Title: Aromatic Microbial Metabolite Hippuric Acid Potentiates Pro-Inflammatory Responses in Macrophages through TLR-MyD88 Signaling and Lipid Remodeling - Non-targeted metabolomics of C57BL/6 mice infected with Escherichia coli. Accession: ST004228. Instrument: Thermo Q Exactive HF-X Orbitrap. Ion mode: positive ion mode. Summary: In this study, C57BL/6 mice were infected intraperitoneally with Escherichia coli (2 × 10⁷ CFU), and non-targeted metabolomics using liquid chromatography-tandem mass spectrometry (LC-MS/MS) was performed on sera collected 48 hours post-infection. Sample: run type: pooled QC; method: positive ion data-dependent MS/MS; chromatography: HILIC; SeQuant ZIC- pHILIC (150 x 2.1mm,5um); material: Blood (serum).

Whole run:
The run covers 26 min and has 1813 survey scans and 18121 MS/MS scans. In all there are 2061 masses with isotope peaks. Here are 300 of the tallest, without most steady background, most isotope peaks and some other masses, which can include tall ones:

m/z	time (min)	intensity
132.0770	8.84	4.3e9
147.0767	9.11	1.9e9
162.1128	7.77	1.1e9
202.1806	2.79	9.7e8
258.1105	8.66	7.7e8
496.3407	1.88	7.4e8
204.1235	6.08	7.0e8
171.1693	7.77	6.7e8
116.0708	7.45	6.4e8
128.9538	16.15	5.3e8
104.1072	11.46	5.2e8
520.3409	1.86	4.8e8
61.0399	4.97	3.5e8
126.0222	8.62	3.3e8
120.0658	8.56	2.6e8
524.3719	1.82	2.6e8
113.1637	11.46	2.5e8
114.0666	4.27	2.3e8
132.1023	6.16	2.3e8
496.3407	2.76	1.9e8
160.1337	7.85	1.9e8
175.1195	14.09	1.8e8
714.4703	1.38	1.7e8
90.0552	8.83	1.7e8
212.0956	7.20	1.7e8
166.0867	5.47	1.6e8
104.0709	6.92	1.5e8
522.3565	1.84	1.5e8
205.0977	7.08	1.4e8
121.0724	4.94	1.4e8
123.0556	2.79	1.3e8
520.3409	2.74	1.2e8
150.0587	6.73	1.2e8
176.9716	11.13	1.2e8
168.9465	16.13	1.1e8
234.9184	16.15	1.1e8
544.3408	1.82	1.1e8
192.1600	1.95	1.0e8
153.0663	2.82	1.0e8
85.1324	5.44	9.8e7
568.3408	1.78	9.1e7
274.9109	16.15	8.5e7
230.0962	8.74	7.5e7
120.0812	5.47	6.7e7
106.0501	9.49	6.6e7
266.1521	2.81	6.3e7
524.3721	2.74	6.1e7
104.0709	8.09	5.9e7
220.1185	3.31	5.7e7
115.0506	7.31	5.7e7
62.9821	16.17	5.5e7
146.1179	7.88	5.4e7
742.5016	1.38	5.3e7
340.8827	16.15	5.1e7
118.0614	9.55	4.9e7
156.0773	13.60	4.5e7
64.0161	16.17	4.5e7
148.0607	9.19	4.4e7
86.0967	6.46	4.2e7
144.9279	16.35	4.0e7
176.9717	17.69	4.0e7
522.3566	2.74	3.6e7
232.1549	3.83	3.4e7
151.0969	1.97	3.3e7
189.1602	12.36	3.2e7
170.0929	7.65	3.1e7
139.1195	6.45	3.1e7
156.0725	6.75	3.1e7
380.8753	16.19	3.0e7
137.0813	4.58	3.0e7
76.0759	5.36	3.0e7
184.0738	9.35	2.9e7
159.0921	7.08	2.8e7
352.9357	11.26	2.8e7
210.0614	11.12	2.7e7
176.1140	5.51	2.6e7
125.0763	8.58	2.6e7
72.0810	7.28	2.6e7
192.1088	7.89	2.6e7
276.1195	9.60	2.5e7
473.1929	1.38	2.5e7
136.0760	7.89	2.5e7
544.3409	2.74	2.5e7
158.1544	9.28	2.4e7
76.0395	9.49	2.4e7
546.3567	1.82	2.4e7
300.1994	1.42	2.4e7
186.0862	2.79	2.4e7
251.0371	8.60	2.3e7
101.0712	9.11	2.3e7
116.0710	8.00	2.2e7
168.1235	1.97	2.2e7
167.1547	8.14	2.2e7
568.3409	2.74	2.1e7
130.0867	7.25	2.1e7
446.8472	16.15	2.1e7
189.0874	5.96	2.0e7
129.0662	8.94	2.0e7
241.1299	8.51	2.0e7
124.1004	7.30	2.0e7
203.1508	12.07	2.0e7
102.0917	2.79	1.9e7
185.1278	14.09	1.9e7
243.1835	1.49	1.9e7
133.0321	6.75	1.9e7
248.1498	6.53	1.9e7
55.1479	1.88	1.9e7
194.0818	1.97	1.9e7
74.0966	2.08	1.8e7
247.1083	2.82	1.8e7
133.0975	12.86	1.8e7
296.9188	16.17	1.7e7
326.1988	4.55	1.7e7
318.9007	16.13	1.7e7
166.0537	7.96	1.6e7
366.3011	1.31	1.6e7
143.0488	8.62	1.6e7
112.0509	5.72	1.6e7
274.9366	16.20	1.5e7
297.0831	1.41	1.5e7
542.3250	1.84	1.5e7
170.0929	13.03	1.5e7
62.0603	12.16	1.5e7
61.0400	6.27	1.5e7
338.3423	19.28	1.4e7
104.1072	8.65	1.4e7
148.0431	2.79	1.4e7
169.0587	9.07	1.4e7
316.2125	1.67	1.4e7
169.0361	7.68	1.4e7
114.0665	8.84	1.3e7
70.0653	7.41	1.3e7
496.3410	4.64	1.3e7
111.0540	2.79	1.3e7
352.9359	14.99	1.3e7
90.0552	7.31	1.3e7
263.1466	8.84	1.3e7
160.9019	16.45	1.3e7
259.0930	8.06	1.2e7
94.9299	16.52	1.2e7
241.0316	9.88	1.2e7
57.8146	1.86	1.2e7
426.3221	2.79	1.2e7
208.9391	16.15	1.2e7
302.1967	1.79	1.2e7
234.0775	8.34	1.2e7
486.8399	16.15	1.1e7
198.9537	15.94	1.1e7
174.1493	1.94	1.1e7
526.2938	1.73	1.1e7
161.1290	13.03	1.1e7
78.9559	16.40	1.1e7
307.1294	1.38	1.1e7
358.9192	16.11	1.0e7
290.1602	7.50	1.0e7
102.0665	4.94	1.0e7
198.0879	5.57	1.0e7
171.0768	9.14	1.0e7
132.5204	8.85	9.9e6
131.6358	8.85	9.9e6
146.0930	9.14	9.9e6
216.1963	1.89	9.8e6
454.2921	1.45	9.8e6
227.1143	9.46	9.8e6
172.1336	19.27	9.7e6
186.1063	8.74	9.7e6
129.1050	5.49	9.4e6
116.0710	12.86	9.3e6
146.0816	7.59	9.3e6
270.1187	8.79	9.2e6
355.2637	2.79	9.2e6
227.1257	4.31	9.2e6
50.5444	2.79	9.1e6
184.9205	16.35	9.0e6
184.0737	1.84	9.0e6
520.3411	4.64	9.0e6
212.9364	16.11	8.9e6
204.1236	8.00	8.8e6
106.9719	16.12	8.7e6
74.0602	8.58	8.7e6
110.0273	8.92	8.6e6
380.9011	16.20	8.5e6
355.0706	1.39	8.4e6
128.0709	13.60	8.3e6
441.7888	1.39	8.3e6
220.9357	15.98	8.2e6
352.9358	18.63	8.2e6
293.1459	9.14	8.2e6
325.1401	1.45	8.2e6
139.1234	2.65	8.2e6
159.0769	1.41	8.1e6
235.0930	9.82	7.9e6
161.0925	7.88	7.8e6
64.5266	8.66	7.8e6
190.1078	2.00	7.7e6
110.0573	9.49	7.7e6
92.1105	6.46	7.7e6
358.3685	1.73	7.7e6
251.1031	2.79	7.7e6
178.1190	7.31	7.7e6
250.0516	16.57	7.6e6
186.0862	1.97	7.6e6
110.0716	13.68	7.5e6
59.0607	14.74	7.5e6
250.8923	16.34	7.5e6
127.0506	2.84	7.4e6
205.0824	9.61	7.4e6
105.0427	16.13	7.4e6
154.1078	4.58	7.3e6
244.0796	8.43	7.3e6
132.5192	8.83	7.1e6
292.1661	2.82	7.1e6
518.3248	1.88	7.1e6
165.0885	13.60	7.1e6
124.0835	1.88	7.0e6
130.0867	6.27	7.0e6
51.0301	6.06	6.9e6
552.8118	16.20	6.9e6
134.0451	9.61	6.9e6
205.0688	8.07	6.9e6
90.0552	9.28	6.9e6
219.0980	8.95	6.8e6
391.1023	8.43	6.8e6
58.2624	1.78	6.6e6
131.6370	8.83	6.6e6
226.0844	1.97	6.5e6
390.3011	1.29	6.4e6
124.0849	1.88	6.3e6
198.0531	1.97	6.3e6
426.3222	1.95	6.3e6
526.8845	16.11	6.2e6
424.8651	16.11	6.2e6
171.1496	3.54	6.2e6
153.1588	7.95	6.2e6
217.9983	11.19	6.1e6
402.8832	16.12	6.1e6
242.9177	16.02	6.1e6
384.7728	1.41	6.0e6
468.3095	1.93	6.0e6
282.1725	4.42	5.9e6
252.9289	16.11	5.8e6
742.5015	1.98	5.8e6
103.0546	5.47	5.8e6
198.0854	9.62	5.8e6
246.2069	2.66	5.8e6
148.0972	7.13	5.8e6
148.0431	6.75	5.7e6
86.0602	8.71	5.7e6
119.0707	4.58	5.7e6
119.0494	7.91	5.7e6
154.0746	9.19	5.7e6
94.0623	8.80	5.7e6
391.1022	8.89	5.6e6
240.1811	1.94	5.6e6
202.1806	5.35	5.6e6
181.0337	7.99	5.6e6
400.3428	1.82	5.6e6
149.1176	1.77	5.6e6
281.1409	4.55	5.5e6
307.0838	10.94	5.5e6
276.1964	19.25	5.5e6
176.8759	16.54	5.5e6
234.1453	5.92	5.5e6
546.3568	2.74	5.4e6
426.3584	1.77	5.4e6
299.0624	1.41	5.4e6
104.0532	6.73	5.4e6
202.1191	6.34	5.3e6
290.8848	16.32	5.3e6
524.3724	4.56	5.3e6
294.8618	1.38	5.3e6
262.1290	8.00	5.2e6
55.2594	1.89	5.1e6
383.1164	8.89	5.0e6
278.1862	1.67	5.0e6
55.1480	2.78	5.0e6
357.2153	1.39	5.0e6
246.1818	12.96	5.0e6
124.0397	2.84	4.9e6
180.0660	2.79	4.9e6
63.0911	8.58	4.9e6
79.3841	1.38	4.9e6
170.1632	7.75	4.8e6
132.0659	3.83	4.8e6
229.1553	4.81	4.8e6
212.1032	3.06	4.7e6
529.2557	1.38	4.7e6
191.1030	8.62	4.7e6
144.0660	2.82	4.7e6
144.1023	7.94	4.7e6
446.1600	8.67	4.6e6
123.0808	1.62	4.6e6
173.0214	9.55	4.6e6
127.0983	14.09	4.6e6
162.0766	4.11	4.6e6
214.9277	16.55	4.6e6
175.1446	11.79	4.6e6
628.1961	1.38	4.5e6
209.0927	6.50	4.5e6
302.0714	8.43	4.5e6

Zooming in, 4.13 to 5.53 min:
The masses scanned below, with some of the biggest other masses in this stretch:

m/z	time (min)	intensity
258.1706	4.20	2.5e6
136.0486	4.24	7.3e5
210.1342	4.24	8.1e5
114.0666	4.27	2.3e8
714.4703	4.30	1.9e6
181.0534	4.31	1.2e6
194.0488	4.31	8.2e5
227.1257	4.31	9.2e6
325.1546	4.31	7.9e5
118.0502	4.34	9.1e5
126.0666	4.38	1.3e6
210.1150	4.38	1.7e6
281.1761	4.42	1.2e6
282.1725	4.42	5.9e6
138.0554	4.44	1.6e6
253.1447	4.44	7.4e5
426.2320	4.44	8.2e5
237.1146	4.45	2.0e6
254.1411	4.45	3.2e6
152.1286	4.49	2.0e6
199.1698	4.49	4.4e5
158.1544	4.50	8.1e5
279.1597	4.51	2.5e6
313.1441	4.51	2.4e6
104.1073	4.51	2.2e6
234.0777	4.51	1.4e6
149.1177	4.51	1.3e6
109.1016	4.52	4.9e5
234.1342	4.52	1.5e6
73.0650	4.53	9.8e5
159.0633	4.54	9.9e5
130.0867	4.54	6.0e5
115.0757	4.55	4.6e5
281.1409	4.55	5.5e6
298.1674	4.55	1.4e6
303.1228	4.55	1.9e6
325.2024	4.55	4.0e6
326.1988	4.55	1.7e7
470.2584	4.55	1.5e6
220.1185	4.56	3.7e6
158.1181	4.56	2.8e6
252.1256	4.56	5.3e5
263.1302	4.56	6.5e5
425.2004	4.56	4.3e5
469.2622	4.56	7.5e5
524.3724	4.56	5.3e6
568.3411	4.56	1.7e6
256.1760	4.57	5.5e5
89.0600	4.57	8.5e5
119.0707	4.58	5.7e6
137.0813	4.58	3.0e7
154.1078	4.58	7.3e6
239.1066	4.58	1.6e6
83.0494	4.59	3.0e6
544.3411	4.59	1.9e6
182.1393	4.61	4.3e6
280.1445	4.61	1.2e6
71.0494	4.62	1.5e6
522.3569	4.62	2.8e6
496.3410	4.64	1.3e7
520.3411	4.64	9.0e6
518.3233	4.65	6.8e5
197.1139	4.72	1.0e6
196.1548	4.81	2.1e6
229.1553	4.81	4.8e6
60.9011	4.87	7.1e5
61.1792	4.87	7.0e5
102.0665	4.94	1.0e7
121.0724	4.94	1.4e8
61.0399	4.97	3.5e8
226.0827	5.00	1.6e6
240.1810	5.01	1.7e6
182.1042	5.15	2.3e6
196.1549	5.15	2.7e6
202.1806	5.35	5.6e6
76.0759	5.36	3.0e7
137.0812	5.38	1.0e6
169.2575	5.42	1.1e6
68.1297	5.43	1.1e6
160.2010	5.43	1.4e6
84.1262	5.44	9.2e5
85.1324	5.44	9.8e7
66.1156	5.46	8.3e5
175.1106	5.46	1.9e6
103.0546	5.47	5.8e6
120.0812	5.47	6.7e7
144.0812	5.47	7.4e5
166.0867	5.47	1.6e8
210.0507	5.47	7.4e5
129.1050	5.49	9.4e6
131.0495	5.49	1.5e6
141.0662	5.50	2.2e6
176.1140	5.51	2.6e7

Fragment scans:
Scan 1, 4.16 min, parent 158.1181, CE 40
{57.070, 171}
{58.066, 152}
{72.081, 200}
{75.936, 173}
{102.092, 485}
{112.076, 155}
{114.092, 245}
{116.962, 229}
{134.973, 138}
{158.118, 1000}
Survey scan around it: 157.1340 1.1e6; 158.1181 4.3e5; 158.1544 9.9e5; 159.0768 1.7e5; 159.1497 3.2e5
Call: Composition C8H16NO2+; not identified further. Estimated probability 0.98.
Peak formulas, by exact mass: 158.118 = precursor; 114.092 = C6H12NO+ (C2H4O lost); 112.076 = C6H10NO+ (C2H6O lost); 102.092 = C5H12NO+ (C3H4O lost); 72.081 = C4H10N+ (C4H6O2 lost); 58.066 = C3H8N+; 57.070 = C4H9+

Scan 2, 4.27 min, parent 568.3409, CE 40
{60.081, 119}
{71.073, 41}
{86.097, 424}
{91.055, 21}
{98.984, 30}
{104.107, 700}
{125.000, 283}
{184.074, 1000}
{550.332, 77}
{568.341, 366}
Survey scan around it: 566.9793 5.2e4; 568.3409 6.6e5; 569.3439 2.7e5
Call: [M+H]+ of LPC 22:6, C30H50NO7P (rule-based lipid annotation).
Peak formulas, by exact mass: 568.341 = precursor; 550.332 = C30H49NO6P+ (H2O lost); 184.074 = C5H15NO4P+; 125.000 = C2H6O4P+; 104.107 = C5H14NO+; 86.097 = C5H12N+; 60.081 = C3H10N+

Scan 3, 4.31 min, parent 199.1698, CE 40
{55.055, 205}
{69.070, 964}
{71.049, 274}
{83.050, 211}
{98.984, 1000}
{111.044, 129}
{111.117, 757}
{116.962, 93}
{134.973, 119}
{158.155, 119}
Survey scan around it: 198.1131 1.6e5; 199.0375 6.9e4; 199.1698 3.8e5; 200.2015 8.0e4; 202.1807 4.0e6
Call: Ion formula probably C12H23O2+. The call may need more than this one scan. Estimated probability 0.84.
Peak formulas, by exact mass: 111.117 = C8H15+ (C4H8O2 lost); 83.050 = C5H7O+; 71.049 = C4H7O+; 69.070 = C5H9+; 55.055 = C4H7+

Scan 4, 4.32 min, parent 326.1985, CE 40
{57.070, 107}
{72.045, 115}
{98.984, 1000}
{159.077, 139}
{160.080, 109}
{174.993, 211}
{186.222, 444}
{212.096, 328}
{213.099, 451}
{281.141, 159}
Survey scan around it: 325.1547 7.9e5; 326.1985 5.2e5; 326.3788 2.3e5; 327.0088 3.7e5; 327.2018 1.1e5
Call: Mass differences fit C2H7N to 281.141. Low-mass fragments fit 72.045 C3H6NO+, 57.070 C4H9+.

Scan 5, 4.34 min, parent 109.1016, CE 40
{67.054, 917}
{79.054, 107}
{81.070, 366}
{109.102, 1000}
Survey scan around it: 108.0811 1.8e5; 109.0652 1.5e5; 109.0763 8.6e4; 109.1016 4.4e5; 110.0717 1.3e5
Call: Composition C8H13+; not identified further. Estimated probability 1.00.
Peak formulas, by exact mass: 109.102 = precursor; 81.070 = C6H9+ (C2H4 lost); 79.054 = C6H7+ (C2H6 lost); 67.054 = C5H7+ (C3H6 lost)

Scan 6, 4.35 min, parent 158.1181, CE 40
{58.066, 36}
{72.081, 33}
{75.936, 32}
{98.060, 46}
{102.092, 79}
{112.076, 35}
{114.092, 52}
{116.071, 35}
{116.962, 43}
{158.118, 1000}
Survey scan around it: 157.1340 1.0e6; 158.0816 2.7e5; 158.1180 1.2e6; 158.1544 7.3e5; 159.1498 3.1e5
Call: Composition C8H16NO2+; not identified further. Estimated probability 0.98.
Peak formulas, by exact mass: 158.118 = precursor; 116.071 = C5H10NO2+ (C3H6 lost); 114.092 = C6H12NO+ (C2H4O lost); 112.076 = C6H10NO+ (C2H6O lost); 102.092 = C5H12NO+ (C3H4O lost); 98.060 = C5H8NO+ (C3H8O lost); 72.081 = C4H10N+ (C4H6O2 lost); 58.066 = C3H8N+

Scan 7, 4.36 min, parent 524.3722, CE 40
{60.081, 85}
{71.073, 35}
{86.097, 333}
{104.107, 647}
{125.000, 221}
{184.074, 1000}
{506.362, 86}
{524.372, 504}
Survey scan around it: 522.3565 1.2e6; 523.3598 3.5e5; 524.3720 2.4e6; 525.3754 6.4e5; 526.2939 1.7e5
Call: [M+H]+ of LPC 18:0, C26H54NO7P (rule-based lipid annotation).
Peak formulas, by exact mass: 524.372 = precursor; 506.362 = C26H53NO6P+ (H2O lost); 184.074 = C5H15NO4P+; 125.000 = C2H6O4P+; 104.107 = C5H14NO+; 86.097 = C5H12N+; 60.081 = C3H10N+

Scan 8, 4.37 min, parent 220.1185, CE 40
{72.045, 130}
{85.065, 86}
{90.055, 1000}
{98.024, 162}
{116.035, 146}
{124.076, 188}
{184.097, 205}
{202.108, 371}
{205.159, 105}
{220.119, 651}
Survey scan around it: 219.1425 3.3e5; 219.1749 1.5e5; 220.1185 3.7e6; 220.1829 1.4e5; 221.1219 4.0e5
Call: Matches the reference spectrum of pantothenic acid. Formula C9H17NO5, ion [M+H]+, structure CC(C)(CO)C(O)C(=O)NCCC(=O)O.
Peak formulas, by exact mass: 220.119 = precursor; 202.108 = C9H16NO4+ (H2O lost); 184.097 = C9H14NO3+ (2 H2O lost); 124.076 = C7H10NO+; 116.035 = C4H6NO3+; 98.024 = C4H4NO2+; 90.055 = C3H8NO2+; 85.065 = C5H9O+; 72.045 = C3H6NO+

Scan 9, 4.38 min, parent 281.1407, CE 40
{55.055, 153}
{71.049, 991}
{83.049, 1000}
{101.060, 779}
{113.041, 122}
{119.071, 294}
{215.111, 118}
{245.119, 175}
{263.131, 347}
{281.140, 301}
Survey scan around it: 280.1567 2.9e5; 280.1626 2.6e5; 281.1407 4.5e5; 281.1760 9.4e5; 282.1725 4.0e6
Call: Mass differences fit H2O to 263.131. Low-mass fragments fit 119.071 C5H11O3+, 101.060 C5H9O2+, 83.049 C5H7O+, 71.049 C4H7O+, 55.055 C4H7+. The spectrum may be mixed.

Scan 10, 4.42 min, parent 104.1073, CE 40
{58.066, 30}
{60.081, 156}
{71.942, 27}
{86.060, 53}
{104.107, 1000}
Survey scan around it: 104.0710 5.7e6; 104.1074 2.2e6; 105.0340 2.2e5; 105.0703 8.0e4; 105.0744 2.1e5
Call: Composition C5H14NO+; not identified further. Estimated probability 1.00. Likely class: Organonitrogen compounds. May be an in-source fragment.
Peak formulas, by exact mass: 104.107 = precursor; 60.081 = C3H10N+ (C2H4O lost); 58.066 = C3H8N+ (C2H6O lost)

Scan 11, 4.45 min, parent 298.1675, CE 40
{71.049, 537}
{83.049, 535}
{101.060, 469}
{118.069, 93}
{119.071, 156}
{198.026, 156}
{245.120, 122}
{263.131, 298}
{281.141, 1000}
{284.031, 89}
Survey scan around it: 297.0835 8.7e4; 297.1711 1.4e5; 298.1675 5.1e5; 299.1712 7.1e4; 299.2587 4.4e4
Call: Mass differences fit NH3 to 281.141, H2O + NH3 to 263.131. Low-mass fragments fit 119.071 C5H11O3+, 83.049 C5H7O+, 71.049 C4H7O+.

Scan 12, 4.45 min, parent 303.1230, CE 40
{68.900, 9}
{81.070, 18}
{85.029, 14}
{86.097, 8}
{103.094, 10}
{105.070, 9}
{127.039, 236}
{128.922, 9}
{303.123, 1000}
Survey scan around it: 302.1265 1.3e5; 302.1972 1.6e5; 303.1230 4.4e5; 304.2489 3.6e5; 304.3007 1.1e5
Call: Low-mass fragments fit 127.039 C6H7O3+, 85.029 C4H5O2+, 81.070 C6H9+.

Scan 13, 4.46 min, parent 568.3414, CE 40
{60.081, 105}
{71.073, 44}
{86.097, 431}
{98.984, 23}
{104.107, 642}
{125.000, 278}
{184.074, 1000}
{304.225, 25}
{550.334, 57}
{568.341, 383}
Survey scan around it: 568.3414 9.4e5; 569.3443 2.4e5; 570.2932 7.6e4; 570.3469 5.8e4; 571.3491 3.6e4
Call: Fragments are those of a lysophosphatidylcholine. Mass fits LPC 22:6, C30H50NO7P, as [M+H]+.
Peak formulas, by exact mass: 568.341 = precursor; 184.074 = C5H15NO4P+; 125.000 = C2H6O4P+; 104.107 = C5H14NO+; 86.097 = C5H12N+; 60.081 = C3H10N+

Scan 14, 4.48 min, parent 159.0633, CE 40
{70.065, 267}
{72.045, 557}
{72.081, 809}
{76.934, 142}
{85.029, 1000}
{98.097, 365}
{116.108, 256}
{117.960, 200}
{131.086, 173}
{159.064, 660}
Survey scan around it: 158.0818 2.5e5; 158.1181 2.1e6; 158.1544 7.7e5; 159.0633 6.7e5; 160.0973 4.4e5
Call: Low-mass fragments fit 85.029 C4H5O2+.

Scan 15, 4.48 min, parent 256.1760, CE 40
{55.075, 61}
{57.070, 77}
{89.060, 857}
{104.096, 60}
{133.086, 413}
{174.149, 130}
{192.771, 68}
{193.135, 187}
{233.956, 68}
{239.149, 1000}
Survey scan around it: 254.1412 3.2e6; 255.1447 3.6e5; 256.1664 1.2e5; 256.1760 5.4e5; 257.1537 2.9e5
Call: Likely pentaethylene glycol, OCCOCCOCCOCCOCCO or a close isomer (C10H22O6, [M+NH4]+). Estimated probability 0.72.
Candidates for C10H22O6 [M+NH4]+, with the chance of each: pentaethylene glycol, OCCOCCOCCOCCOCCO, p=44%; not listed, p=56%
Peak formulas, by exact mass: 239.149 = C10H23O6+ (NH3 lost); 174.149 = C9H20NO2+; 133.086 = C6H13O3+; 89.060 = C4H9O2+; 57.070 = C4H9+

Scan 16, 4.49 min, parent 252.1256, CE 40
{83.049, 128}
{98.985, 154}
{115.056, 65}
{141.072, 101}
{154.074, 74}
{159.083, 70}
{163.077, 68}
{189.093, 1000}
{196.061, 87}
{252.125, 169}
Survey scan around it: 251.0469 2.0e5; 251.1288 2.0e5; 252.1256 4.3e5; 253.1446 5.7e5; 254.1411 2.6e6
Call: Unassigned.

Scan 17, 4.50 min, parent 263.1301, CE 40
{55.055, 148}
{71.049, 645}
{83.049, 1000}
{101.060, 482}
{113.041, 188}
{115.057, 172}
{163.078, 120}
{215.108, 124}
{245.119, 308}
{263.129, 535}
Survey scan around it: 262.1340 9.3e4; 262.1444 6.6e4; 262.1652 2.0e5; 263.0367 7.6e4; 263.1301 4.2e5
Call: Mass differences fit H2O to 245.119. Low-mass fragments fit 101.060 C5H9O2+, 83.049 C5H7O+, 71.049 C4H7O+, 55.055 C4H7+.

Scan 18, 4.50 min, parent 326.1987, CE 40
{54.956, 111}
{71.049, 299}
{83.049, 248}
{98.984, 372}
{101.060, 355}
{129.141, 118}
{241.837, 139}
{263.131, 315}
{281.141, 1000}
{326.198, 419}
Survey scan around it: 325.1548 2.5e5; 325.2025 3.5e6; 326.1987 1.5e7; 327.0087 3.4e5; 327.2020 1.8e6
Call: Mass differences fit C2H7N to 281.141. Low-mass fragments fit 101.060 C5H9O2+, 83.049 C5H7O+, 71.049 C4H7O+.

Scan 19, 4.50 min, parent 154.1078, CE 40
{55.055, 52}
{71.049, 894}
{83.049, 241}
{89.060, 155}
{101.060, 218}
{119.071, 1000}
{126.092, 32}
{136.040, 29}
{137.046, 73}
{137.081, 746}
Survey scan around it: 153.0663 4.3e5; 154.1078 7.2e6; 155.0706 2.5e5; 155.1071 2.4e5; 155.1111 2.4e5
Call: [M+NH4]+ of C5H12O4, probably Pentaerythritol, OCC(CO)(CO)CO. Estimated probability 0.74.
Candidates for C5H12O4 [M+NH4]+, with the chance of each: Pentaerythritol, OCC(CO)(CO)CO, p=74%; 2-Methylerythritol, CC(O)(CO)C(O)CO, p=3%; not listed, p=23%
Peak formulas, by exact mass: 137.081 = C5H13O4+ (NH3 lost); 119.071 = C5H11O3+ (H2O + NH3 lost); 101.060 = C5H9O2+ (2 H2O + NH3 lost); 89.060 = C4H9O2+; 83.049 = C5H7O+; 71.049 = C4H7O+; 55.055 = C4H7+

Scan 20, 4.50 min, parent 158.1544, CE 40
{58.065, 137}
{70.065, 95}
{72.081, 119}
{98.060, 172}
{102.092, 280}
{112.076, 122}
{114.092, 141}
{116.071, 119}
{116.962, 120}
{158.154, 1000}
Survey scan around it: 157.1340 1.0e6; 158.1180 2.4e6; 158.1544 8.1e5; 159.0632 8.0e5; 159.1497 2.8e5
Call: Likely formula C9H19NO ([M+H]+, ion C9H20NO+). Estimated probability 0.86. The spectrum may be mixed.
Peak formulas, by exact mass: 158.154 = precursor; 114.092 = C6H12NO+ (C3H8 lost); 102.092 = C5H12NO+ (C4H8 lost); 72.081 = C4H10N+ (C5H10O lost); 70.065 = C4H8N+ (C5H12O lost); 58.065 = C3H8N+

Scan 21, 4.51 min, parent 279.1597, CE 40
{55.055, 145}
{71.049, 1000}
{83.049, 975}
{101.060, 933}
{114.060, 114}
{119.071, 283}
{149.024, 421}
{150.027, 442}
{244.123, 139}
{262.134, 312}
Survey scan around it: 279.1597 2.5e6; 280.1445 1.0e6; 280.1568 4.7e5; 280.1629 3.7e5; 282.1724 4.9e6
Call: Composition C16H23O4+; not identified further. Estimated probability 0.97.
Peak formulas, by exact mass: 149.024 = C8H5O3+; 119.071 = C5H11O3+; 101.060 = C5H9O2+; 83.049 = C5H7O+; 71.049 = C4H7O+; 55.055 = C4H7+

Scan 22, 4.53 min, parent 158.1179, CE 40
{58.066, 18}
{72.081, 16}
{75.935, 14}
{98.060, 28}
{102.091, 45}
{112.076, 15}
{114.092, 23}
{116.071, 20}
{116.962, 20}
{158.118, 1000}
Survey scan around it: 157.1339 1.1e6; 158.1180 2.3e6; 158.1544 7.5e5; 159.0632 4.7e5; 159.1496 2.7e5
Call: Composition C8H16NO2+; not identified further. Estimated probability 0.98.
Peak formulas, by exact mass: 158.118 = precursor; 116.071 = C5H10NO2+ (C3H6 lost); 114.092 = C6H12NO+ (C2H4O lost); 112.076 = C6H10NO+ (C2H6O lost); 102.091 = C5H12NO+ (C3H4O lost); 98.060 = C5H8NO+ (C3H8O lost); 72.081 = C4H10N+ (C4H6O2 lost); 58.066 = C3H8N+

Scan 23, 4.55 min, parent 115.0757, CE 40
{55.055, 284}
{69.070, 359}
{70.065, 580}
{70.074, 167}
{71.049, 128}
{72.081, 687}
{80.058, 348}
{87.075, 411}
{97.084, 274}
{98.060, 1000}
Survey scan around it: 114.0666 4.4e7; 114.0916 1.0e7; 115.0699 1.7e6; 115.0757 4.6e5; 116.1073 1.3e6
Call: Mass differences fit CH2O2 to 69.070. Low-mass fragments fit 71.049 C4H7O+, 70.065 C4H8N+, 69.070 C5H9+, 55.055 C4H7+. Possible markers: 70.065 (proline immonium). The spectrum may be mixed.

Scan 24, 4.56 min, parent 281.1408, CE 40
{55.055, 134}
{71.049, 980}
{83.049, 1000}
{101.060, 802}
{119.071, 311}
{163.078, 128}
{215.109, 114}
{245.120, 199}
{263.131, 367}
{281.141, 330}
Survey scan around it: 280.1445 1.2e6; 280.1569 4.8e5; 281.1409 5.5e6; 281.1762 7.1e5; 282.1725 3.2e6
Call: Mass differences fit H2O to 263.131, 2 H2O to 245.120. Low-mass fragments fit 119.071 C5H11O3+, 101.060 C5H9O2+, 83.049 C5H7O+, 71.049 C4H7O+, 55.055 C4H7+.

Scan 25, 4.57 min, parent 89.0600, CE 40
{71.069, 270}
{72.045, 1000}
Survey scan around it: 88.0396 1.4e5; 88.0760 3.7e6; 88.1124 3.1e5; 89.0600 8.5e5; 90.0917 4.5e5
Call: Ion formula probably C4H9O2+. May be an in-source fragment. Much of the strong signal is not assigned to this ion.

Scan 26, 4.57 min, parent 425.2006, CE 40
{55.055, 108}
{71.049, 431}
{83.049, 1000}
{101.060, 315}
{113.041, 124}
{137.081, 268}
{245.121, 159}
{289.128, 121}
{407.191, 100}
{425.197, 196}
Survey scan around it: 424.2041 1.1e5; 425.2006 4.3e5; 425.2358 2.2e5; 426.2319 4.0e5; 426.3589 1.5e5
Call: Low-mass fragments fit 137.081 C5H13O4+, 101.060 C5H9O2+, 83.049 C5H7O+, 71.049 C4H7O+, 55.055 C4H7+.

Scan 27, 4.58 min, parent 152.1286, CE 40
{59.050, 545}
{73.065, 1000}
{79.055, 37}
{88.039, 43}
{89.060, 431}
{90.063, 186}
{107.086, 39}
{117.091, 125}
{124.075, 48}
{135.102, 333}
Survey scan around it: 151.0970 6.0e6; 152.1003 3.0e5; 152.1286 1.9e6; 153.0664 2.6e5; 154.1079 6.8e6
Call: [M+NH4]+ of C6H14O3; a weak lead is 2-(2-Ethoxyethoxy)ethanol, CCOCCOCCO or something close to it. Estimated probability 0.52.
Candidates for C6H14O3 [M+NH4]+, with the chance of each: 2-(2-Ethoxyethoxy)ethanol, CCOCCOCCO, p=47%; not listed, p=53%
Peak formulas, by exact mass: 135.102 = C6H15O3+ (NH3 lost); 117.091 = C6H13O2+ (H2O + NH3 lost); 89.060 = C4H9O2+; 73.065 = C4H9O+; 59.050 = C3H7O+

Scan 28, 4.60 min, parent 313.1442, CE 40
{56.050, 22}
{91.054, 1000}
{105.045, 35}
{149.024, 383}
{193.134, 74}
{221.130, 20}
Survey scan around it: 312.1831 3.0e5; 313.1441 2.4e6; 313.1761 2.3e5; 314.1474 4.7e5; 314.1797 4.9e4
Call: Likely Benzyl butyl phthalate, CCCCOC(=O)c1ccccc1C(=O)OCc1ccccc1 or a close isomer (C19H20O4, [M+H]+). Estimated probability 0.85. Likely class: Benzene and substituted derivatives.
Peak formulas, by exact mass: 149.024 = C8H5O3+; 91.054 = C7H7+

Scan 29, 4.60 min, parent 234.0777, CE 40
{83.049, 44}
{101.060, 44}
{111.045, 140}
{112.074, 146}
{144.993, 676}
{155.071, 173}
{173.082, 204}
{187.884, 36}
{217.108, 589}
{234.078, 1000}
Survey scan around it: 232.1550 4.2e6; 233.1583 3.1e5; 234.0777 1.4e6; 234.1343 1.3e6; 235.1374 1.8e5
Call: Likely formula C7H17NO4S ([M+Na]+, ion C7H17NNaO4S+).

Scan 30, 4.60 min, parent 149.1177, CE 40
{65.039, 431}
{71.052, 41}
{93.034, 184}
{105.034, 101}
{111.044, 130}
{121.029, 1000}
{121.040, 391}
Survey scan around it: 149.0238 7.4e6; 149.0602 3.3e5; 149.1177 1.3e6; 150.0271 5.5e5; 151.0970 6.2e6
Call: Ion formula probably C7H17O3+. The spectrum may be mixed.

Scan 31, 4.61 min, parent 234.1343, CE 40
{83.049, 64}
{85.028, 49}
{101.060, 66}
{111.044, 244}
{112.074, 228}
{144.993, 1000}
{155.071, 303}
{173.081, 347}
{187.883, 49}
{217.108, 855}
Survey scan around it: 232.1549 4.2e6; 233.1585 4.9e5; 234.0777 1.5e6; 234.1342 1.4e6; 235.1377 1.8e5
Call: Composition C10H20NO5+; not identified further. Estimated probability 1.00. The spectrum may be mixed.
Peak formulas, by exact mass: 217.108 = C10H17O5+ (NH3 lost); 173.081 = C8H13O4+ (C2H7NO lost); 155.071 = C8H11O3+; 111.044 = C6H7O2+; 101.060 = C5H9O2+; 85.028 = C4H5O2+; 83.049 = C5H7O+

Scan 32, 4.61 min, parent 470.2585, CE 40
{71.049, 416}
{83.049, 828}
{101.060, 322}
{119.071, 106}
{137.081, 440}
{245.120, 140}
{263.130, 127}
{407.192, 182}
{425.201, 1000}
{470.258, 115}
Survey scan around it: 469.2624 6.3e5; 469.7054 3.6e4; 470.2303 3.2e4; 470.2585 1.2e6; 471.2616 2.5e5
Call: Mass differences fit C2H7N to 425.201. Low-mass fragments fit 137.081 C5H13O4+, 119.071 C5H11O3+, 101.060 C5H9O2+, 83.049 C5H7O+, 71.049 C4H7O+.

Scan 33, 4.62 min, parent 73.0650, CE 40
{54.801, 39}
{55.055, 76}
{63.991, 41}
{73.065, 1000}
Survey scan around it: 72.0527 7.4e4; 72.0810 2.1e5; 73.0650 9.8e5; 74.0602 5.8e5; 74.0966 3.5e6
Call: Composition C4H9O+; not identified further. A better scan would help confirm this.

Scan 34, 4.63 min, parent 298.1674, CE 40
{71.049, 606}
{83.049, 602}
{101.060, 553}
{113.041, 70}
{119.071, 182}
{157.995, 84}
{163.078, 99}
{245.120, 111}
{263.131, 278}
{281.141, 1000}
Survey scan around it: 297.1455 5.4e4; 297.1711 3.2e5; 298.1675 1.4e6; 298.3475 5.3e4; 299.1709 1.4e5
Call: Mass differences fit NH3 to 281.141, H2O + NH3 to 263.131. Low-mass fragments fit 119.071 C5H11O3+, 83.049 C5H7O+, 71.049 C4H7O+.

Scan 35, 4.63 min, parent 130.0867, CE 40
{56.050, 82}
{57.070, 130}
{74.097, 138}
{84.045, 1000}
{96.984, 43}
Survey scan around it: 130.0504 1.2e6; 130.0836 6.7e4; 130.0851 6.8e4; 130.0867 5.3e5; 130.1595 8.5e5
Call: Likely formula C6H11NO2 ([M+H]+, ion C6H12NO2+). Estimated probability 0.88. The spectrum may be mixed.
Candidates for C6H11NO2 [M+H]+, with the chance of each: Pipecolic acid, O=C(O)C1CCCCN1, p=31%; not listed, p=69%
Peak formulas, by exact mass: 84.045 = C4H6NO+ (C2H6O lost); 74.097 = C4H12N+ (C2O2 lost); 57.070 = C4H9+ (C2H3NO2 lost); 56.050 = C3H6N+ (C3H6O2 lost)

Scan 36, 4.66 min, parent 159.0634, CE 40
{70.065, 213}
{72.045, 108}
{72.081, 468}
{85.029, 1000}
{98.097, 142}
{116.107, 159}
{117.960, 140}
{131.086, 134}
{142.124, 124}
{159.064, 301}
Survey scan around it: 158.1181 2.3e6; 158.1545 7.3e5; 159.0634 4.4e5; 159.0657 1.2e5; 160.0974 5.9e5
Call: Comes out with scan 19, and the two masses fit one molecule, C5H12O4, as [M+NH4]+ there and [M+Na]+ here. From this scan alone: Low-mass fragments fit 85.029 C4H5O2+. The spectrum may be mixed.

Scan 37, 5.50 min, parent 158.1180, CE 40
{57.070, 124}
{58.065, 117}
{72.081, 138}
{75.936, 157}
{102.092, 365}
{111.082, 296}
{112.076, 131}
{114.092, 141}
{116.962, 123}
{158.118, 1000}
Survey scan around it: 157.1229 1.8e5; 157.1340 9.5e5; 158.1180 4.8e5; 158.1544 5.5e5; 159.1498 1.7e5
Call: Composition C8H16NO2+; not identified further. Estimated probability 0.98.
Peak formulas, by exact mass: 158.118 = precursor; 114.092 = C6H12NO+ (C2H4O lost); 112.076 = C6H10NO+ (C2H6O lost); 111.082 = C7H11O+ (CH5NO lost); 102.092 = C5H12NO+ (C3H4O lost); 72.081 = C4H10N+ (C4H6O2 lost); 58.065 = C3H8N+; 57.070 = C4H9+

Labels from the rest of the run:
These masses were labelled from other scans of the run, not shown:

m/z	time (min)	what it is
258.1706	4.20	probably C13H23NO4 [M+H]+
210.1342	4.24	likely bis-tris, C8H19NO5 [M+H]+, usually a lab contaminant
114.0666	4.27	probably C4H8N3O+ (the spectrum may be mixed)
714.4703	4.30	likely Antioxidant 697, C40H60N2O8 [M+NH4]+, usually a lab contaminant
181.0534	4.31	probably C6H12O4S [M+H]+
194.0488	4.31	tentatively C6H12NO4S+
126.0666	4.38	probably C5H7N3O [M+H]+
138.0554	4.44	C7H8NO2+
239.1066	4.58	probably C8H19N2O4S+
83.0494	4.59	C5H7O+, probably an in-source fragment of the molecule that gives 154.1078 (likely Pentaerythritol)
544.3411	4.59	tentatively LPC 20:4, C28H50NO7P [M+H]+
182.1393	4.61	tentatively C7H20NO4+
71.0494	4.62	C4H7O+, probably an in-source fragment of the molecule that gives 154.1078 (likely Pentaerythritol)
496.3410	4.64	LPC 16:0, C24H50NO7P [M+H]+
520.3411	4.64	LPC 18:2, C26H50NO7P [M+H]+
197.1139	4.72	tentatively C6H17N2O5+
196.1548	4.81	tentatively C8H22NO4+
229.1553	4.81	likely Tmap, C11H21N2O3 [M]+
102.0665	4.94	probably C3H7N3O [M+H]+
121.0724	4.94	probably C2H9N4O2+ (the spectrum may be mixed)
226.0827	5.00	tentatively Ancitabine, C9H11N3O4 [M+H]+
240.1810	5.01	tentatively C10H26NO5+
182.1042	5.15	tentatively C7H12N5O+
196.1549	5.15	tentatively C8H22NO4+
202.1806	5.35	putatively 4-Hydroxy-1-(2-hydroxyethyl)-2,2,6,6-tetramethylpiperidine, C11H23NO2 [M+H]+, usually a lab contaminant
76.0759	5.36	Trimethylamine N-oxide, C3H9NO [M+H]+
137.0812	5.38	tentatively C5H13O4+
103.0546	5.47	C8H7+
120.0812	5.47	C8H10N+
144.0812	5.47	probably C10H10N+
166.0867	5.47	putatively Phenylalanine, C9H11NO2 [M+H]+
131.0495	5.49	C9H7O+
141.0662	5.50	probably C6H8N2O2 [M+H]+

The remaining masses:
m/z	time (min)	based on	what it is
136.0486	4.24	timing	probably [M+Na]+ of the molecule that gives 114.0666 (C4H7N3O)
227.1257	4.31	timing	probably [2M+H]+ of the molecule that gives 114.0666 (C4H7N3O)
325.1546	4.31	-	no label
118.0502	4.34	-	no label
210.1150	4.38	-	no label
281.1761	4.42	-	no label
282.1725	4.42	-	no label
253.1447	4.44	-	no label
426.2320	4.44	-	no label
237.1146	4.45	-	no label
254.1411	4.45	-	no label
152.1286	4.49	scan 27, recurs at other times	tentatively 2-(2-Ethoxyethoxy)ethanol or an isomer, C6H14O3 [M+NH4]+, usually a lab contaminant (perhaps background, or a peak's tail)
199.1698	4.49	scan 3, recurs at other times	tentatively C12H23O2+ (perhaps background, or a peak's tail)
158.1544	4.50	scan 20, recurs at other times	probably C9H19NO [M+H]+ (the spectrum may be mixed) (perhaps background, or a peak's tail)
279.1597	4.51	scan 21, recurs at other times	C16H23O4+ (perhaps background, or a peak's tail)
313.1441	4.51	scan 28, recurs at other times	likely Benzyl butyl phthalate or an isomer, C19H20O4 [M+H]+, usually a lab contaminant (perhaps background, or a peak's tail)
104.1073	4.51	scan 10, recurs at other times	C5H14NO+ (perhaps background, or a peak's tail)
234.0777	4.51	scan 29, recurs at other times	probably C7H17NO4S [M+Na]+ (perhaps background, or a peak's tail)
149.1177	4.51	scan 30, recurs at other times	tentatively C7H17O3+ (the spectrum may be mixed) (perhaps background, or a peak's tail)
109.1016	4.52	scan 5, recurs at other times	C8H13+ (perhaps background, or a peak's tail)
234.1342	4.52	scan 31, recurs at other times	C10H20NO5+ (the spectrum may be mixed) (perhaps background, or a peak's tail)
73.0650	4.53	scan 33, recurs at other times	probably C4H9O+ (perhaps background, or a peak's tail)
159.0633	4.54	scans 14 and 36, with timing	probably [M+Na]+ of the molecule that gives 154.1078 (likely Pentaerythritol)
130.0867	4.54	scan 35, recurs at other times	probably C6H11NO2 [M+H]+ (the spectrum may be mixed) (perhaps background, or a peak's tail)
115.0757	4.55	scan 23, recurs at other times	no label (perhaps background, or a peak's tail)
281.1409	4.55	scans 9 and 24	no label
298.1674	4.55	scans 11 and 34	no label
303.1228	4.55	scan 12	no label
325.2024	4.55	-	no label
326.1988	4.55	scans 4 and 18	no label
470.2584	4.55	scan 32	no label
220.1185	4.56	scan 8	putatively pantothenic acid, C9H17NO5 [M+H]+
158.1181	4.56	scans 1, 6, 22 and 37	C8H16NO2+
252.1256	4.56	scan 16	no label
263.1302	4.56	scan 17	no label
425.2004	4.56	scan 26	no label
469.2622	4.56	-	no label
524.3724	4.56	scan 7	LPC 18:0, C26H54NO7P [M+H]+
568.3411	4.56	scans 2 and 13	LPC 22:6, C30H50NO7P [M+H]+
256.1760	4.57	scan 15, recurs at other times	likely pentaethylene glycol or an isomer, C10H22O6 [M+NH4]+, usually a lab contaminant (perhaps background, or a peak's tail)
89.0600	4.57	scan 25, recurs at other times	tentatively C4H9O2+ (the spectrum may be mixed) (perhaps background, or a peak's tail)
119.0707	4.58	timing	probably [M+H-H2O]+ of the molecule that gives 154.1078 (likely Pentaerythritol)
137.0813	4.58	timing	probably [M+H]+ of the molecule that gives 154.1078 (likely Pentaerythritol)
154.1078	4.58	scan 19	likely Pentaerythritol, C5H12O4 [M+NH4]+
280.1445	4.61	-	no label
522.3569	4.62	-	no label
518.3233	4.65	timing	probably [M+Na]+ of the molecule that gives 496.3410 (LPC 16:0)
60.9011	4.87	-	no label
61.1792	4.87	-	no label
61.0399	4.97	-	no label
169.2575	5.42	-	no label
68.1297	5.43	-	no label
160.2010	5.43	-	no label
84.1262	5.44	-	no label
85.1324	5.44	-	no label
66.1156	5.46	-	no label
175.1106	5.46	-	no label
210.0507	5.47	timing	probably [M+2Na-H]+ of the molecule that gives 166.0867 (putatively Phenylalanine)
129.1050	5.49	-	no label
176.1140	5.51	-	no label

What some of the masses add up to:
- At 4.27 min, 3 masses probably come from one molecule, C4H7N3O: 114.0666 [M+H]+, 136.0486 [M+Na]+ and 227.1257 [2M+H]+.
- At 4.58 min, 6 masses probably come from one molecule, likely Pentaerythritol (C5H12O4): 154.1078 [M+NH4]+, 137.0813 [M+H]+, 159.0633 [M+Na]+, 119.0707 [M+H-H2O]+, 71.0494 fragment and 83.0494 fragment.
- At 4.64 min, 2 masses probably come from one molecule, LPC 16:0 (C24H50NO7P): 496.3410 [M+H]+ and 518.3233 [M+Na]+.
- At 5.47 min, 2 masses probably come from one molecule, putatively Phenylalanine (C9H11NO2): 166.0867 [M+H]+ and 210.0507 [M+2Na-H]+.